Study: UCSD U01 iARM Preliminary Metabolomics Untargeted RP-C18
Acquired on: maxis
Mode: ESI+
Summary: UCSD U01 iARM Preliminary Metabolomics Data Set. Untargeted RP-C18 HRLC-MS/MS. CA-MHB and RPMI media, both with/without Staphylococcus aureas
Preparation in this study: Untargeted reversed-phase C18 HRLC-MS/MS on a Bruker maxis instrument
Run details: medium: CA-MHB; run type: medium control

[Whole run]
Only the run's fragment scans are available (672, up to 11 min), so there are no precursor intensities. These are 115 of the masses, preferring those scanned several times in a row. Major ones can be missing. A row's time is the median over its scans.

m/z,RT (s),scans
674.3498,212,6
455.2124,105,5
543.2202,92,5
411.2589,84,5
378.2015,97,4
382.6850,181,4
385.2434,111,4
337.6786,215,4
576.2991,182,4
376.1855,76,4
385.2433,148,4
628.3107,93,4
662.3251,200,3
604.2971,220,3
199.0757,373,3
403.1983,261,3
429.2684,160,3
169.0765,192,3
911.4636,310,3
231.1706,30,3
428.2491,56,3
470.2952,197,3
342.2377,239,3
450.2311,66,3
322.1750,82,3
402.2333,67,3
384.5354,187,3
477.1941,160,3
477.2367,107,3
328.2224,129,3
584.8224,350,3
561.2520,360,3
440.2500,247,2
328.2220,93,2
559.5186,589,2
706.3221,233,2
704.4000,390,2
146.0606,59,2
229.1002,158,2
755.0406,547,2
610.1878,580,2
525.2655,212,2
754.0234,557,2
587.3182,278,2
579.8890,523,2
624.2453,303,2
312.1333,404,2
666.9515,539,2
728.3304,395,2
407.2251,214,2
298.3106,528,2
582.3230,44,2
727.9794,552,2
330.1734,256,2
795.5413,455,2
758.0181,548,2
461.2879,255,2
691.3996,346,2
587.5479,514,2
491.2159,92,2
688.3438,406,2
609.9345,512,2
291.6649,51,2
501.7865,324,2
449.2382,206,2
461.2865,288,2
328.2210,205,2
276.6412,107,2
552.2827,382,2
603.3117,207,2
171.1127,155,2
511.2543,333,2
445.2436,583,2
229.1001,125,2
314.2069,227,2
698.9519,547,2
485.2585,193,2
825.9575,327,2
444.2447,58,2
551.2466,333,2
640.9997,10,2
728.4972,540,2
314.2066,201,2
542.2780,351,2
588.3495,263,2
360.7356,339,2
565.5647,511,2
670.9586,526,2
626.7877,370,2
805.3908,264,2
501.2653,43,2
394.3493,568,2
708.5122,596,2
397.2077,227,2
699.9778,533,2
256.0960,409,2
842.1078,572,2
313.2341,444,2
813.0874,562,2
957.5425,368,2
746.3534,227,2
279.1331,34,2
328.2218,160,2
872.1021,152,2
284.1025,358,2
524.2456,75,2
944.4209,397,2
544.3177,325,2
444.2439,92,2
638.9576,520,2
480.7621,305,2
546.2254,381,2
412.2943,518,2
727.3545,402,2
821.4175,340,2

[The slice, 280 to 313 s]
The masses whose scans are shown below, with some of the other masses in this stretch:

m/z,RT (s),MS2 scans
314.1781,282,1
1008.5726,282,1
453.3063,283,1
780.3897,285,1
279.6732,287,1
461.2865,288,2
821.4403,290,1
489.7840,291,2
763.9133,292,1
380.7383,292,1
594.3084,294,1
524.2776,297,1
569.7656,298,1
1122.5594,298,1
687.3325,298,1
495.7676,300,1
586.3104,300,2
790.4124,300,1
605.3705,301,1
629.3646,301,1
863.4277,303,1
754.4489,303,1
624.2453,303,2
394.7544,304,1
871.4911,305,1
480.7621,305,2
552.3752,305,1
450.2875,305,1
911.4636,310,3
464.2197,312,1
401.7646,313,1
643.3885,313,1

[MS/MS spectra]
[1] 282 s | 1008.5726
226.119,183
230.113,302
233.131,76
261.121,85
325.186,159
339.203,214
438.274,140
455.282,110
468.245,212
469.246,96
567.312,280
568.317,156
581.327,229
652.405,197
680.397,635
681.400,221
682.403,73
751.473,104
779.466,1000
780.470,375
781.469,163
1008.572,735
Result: Tentatively CCC(C)C(NC(=O)C(CCC(=O)O)NC(=O)C(CC(C)C)NC(=O)C(CCC(N)=O)NC(=O)C1CCCN1C(=O)C(N)C(C)C)C(=O)NC(C(=O)N1CCCC1C(=O)NC(CC(N)=O)C(=O)O)C(C)C or a related isomer (C46H77N11O14, [M+H]+).

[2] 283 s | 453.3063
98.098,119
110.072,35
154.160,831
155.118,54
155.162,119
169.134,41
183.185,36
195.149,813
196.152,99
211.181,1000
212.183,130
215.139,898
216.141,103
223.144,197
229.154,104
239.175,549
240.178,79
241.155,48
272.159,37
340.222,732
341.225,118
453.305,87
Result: Ion C23H41N4O5+, likely [M+H]+ of C23H40N4O5; structure open.
Assigned peaks:
  98.098 C6H12N+
  154.160 C10H20N+
  155.118 C8H15N2O+
  169.134 C9H17N2O+
  195.149 C11H19N2O+
  211.181 C12H23N2O+
  215.139 C10H19N2O3+
  223.144 C12H19N2O2+
  229.154 C11H21N2O3+
  239.175 C13H23N2O2+
  241.155 C12H21N2O3+
  340.222 C17H30N3O4+
  453.305 precursor

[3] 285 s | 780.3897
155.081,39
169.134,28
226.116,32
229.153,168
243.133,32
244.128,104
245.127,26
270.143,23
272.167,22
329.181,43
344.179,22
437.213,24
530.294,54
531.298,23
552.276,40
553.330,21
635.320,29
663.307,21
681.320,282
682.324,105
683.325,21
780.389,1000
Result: Ion C37H55N7NaO10+, likely [M+Na]+ of C37H55N7O10; structure open. A better scan would help confirm this.
Assigned peaks:
  169.134 C9H17N2O+
  780.389 precursor

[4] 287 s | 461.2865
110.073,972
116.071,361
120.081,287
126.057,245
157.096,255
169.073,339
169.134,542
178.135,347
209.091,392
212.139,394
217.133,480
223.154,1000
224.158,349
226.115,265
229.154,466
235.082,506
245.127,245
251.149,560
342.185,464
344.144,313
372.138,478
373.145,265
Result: Small ions: 126.057 C6H8NO2+, 116.071 C5H10NO2+.

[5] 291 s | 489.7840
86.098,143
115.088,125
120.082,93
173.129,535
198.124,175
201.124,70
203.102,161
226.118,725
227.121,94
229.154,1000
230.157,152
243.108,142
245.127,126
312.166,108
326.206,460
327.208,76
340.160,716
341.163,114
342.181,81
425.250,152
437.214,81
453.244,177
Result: Small ions: 115.088 C5H11N2O+, 86.098 C5H12N+.

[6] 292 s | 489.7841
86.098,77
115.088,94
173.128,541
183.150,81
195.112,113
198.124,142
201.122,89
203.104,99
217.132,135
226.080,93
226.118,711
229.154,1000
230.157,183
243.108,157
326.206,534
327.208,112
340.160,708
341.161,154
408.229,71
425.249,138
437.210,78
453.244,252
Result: Small ions: 115.088 C5H11N2O+, 86.098 C5H12N+.

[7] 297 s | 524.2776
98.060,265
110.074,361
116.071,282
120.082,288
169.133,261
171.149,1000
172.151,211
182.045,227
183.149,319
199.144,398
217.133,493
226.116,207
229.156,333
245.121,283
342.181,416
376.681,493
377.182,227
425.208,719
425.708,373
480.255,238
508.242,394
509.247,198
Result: Small ions: 116.071 C5H10NO2+.

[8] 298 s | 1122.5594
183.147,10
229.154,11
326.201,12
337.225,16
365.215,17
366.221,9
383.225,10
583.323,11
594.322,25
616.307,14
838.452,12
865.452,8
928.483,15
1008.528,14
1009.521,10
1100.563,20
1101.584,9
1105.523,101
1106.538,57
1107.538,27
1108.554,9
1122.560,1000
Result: The ion is C55H77N11NaO13+. Class: Carboxylic acids and derivatives. This ion alone may not settle the call.
Assigned peaks:
  183.147 C8H20N2NaO+
  1106.538 C54H73N11NaO13+ (CH4 lost)
  1108.554 C54H75N11NaO13+ (CH2 lost)
  1122.560 precursor

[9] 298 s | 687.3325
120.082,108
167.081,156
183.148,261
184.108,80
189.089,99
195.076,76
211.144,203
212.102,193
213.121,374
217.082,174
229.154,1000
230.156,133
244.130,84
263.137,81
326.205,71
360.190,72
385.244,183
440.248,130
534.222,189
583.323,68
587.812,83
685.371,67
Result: No confident match or formula.

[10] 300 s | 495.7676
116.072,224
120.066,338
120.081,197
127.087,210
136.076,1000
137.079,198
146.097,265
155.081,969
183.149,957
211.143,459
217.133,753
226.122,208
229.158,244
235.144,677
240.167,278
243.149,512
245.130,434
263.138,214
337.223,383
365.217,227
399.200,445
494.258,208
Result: Small ions: 146.097 C10H12N+, 120.066 C4H10NO3+, 116.072 C5H10NO2+.

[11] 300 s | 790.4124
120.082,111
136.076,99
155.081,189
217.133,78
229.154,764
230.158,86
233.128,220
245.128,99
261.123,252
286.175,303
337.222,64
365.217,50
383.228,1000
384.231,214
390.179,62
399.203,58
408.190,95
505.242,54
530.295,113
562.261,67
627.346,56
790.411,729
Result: [M+H]+ of C41H55N7O9; probably CCC(C)C(NC(=O)C1CCCN1C(=O)CNC(=O)C1CCCN1C(=O)C(Cc1ccccc1)NC(=O)C1CCCN1C(=O)C(N)Cc1ccc(O)cc1)C(=O)O or a near isomer.
Assigned peaks:
  120.082 C8H10N+
  136.076 C8H10NO+
  155.081 C7H11N2O2+
  229.154 C11H21N2O3+
  245.128 C14H17N2O2+
  790.411 precursor

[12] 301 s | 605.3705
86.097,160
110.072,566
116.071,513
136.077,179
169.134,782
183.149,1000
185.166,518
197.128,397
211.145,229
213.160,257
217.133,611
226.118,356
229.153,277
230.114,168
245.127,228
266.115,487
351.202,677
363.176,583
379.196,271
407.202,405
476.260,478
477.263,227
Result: Small ions: 116.071 C5H10NO2+, 86.097 C5H12N+. Commonly read as 86.097 (leucine or isoleucine immonium), though other structures fit.

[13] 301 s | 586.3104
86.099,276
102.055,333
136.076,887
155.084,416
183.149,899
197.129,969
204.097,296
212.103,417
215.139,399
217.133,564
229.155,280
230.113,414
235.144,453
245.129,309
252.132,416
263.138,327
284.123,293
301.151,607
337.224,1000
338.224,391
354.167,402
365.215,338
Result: Small ions: 102.055 C4H8NO2+, 86.099 C5H12N+. Commonly read as 86.099 (leucine or isoleucine immonium), though other structures fit.

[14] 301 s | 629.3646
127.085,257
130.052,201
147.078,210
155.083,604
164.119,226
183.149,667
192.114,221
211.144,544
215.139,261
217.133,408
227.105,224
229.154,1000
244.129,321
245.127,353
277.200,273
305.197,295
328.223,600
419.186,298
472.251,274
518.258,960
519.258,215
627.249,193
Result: Tentatively CCC(C)C(NC(=O)C1CCCN1C(=O)C(Cc1ccccc1)NC(=O)C1CCCN1C(=O)CN)C(=O)NC(C(=O)O)C(C)C or a related isomer (C32H48N6O7, [M+H]+). Class: Polypeptides. A better scan would help confirm this.
Assigned peaks:
  130.052 C5H8NO3+
  147.078 C5H11N2O3+
  155.083 C7H11N2O2+
  164.119 C9H14N3+
  183.149 C10H19N2O+
  192.114 C10H14N3O+
  211.144 C11H19N2O2+
  215.139 C10H19N2O3+
  229.154 C11H21N2O3+
  419.186 C21H27N2O7+
  518.258 C25H36N5O7+
Chance of each structure for C32H48N6O7 [M+H]+:
  CCC(C)C(NC(=O)C1CCCN1C(=O)C(Cc1ccccc1)NC(=O)C1CCCN1C(=O)CN)C(=O)NC(C(=O)O)C(C)C 37%
  CC(C)CC(NC(=O)C1CCCN1C(=O)C(Cc1ccccc1)NC(=O)C1CCCN1C(=O)CN)C(=O)NC(C(=O)O)C(C)C (in silico) 6%
  none of these 57%

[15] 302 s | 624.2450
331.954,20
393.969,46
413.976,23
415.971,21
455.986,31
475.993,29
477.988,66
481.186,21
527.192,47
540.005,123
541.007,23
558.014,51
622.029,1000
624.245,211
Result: The ion is C29H39N5NaO7S+. This ion alone may not settle the call. Some main peaks are unassigned, so the spectrum may be mixed.

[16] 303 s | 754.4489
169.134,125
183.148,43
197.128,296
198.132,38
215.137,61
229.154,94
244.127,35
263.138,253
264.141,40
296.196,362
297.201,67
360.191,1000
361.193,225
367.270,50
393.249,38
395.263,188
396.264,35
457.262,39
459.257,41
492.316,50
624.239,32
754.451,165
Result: Ion C39H60N7O8+, likely [M+H]+ of C39H59N7O8; structure open. Class: Polypeptides.
Assigned peaks:
  169.134 C9H17N2O+
  197.128 C10H17N2O2+
  229.154 C11H21N2O3+
  754.451 precursor
Chance of each structure for C39H59N7O8 [M+H]+:
  CC(C)C(N)C(=O)N1CCCC1C(=O)NC(C(=O)NC(C(=O)N1CCCC1C(=O)N1CCCC1C(=O)NC(Cc1ccccc1)C(=O)O)C(C)C)C(C)C (in silico) 12%
  none of these 88%

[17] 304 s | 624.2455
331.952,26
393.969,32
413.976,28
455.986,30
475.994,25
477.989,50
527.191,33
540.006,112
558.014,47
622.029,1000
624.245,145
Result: The ion is C29H39N5NaO7S+. This ion alone may not settle the call. Some main peaks are unassigned, so the spectrum may be mixed.

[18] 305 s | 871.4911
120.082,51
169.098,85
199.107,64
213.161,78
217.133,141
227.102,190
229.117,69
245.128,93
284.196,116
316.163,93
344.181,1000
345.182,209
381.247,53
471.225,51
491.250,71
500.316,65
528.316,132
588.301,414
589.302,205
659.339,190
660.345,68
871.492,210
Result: Ion C43H67N8O11+, likely [M+H]+ of C43H66N8O11; structure open.
Assigned peaks:
  120.082 C8H10N+
  169.098 C8H13N2O2+
  213.161 C11H21N2O2+
  871.492 precursor

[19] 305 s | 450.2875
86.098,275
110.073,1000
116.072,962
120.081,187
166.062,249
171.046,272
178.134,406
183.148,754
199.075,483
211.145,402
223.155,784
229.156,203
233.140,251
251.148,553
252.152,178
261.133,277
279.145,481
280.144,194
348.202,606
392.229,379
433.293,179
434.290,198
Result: Small ions: 116.072 C5H10NO2+, 86.098 C5H12N+. Commonly read as 86.098 (leucine or isoleucine immonium), though other structures fit.

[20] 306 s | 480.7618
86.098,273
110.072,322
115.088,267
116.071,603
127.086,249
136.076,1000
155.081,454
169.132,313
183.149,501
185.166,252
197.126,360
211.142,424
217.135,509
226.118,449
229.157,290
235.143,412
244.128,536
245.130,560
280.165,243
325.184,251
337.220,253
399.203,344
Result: Small ions: 116.071 C5H10NO2+, 115.088 C5H11N2O+, 86.098 C5H12N+. Commonly read as 86.098 (leucine or isoleucine immonium), though other structures fit.

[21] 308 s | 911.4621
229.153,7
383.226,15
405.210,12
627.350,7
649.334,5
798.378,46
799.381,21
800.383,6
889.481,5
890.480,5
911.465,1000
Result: Best ion formula, uncertain: C46H64N8NaO10+.
Chance of each structure for C46H64N8O10 [M+Na]+:
  CCC(C)C(NC(=O)C1CCCN1C(=O)CNC(=O)C1CCCN1C(=O)C(Cc1ccccc1)NC(=O)C1CCCN1C(=O)C(Cc1ccc(O)cc1)NC(=O)C(N)C(C)C)C(=O)O 28%
  CC(C)CC(NC(=O)C1CCCN1C(=O)CNC(=O)C1CCCN1C(=O)C(Cc1ccccc1)NC(=O)C1CCCN1C(=O)C(Cc1ccc(O)cc1)NC(=O)C(N)C(C)C)C(=O)O (in silico) 4%
  none of these 68%

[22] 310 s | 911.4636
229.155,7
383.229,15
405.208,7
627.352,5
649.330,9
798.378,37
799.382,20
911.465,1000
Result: Best ion formula, uncertain: C46H64N8NaO10+.
Chance of each structure for C46H64N8O10 [M+Na]+:
  CCC(C)C(NC(=O)C1CCCN1C(=O)CNC(=O)C1CCCN1C(=O)C(Cc1ccccc1)NC(=O)C1CCCN1C(=O)C(Cc1ccc(O)cc1)NC(=O)C(N)C(C)C)C(=O)O 28%
  CC(C)CC(NC(=O)C1CCCN1C(=O)CNC(=O)C1CCCN1C(=O)C(Cc1ccccc1)NC(=O)C1CCCN1C(=O)C(Cc1ccc(O)cc1)NC(=O)C(N)C(C)C)C(=O)O (in silico) 4%
  none of these 68%

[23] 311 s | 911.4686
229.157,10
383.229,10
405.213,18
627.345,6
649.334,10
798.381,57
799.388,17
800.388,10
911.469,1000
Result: Best ion formula, uncertain: C46H64N8NaO10+.
Chance of each structure for C46H64N8O10 [M+Na]+:
  CCC(C)C(NC(=O)C1CCCN1C(=O)CNC(=O)C1CCCN1C(=O)C(Cc1ccccc1)NC(=O)C1CCCN1C(=O)C(Cc1ccc(O)cc1)NC(=O)C(N)C(C)C)C(=O)O 28%
  CC(C)CC(NC(=O)C1CCCN1C(=O)CNC(=O)C1CCCN1C(=O)C(Cc1ccccc1)NC(=O)C1CCCN1C(=O)C(Cc1ccc(O)cc1)NC(=O)C(N)C(C)C)C(=O)O (in silico) 4%
  none of these 68%

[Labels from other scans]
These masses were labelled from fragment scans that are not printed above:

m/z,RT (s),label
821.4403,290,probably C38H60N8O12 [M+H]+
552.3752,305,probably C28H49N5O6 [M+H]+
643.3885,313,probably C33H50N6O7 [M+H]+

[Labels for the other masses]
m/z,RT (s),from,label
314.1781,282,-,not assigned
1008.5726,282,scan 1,"tentatively CCC(C)C(NC(=O)C(CCC(=O)O)NC(=O)C(CC(C)C)NC(=O)C(CCC(N)=O)NC(=O)C1CCCN1C(=O)C(N)C(C)C)C(=O)NC(C(=O)N1CCCC1C(=O)NC(CC(N)=O)C(=O)O)C(C)C or an isomer, C46H77N11O14 [M+H]+"
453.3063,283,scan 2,probably C23H40N4O5 [M+H]+
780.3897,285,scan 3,probably C37H55N7O10 [M+Na]+
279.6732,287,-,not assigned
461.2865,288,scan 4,not assigned
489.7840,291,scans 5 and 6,not assigned
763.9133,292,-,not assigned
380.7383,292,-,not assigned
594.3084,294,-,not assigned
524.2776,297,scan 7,not assigned
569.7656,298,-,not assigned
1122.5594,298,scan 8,probably C55H77N11NaO13+
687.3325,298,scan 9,not assigned
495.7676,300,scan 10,not assigned
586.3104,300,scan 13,not assigned
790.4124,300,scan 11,"likely CCC(C)C(NC(=O)C1CCCN1C(=O)CNC(=O)C1CCCN1C(=O)C(Cc1ccccc1)NC(=O)C1CCCN1C(=O)C(N)Cc1ccc(O)cc1)C(=O)O or an isomer, C41H55N7O9 [M+H]+"
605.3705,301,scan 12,not assigned
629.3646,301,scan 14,"tentatively CCC(C)C(NC(=O)C1CCCN1C(=O)C(Cc1ccccc1)NC(=O)C1CCCN1C(=O)CN)C(=O)NC(C(=O)O)C(C)C or an isomer, C32H48N6O7 [M+H]+"
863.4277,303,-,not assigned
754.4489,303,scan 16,probably C39H59N7O8 [M+H]+
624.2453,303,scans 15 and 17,probably C29H39N5NaO7S+ (the spectrum may be mixed)
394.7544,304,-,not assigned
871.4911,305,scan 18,probably C43H66N8O11 [M+H]+
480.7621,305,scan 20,not assigned
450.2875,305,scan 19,not assigned
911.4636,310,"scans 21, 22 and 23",tentatively C46H64N8NaO10+
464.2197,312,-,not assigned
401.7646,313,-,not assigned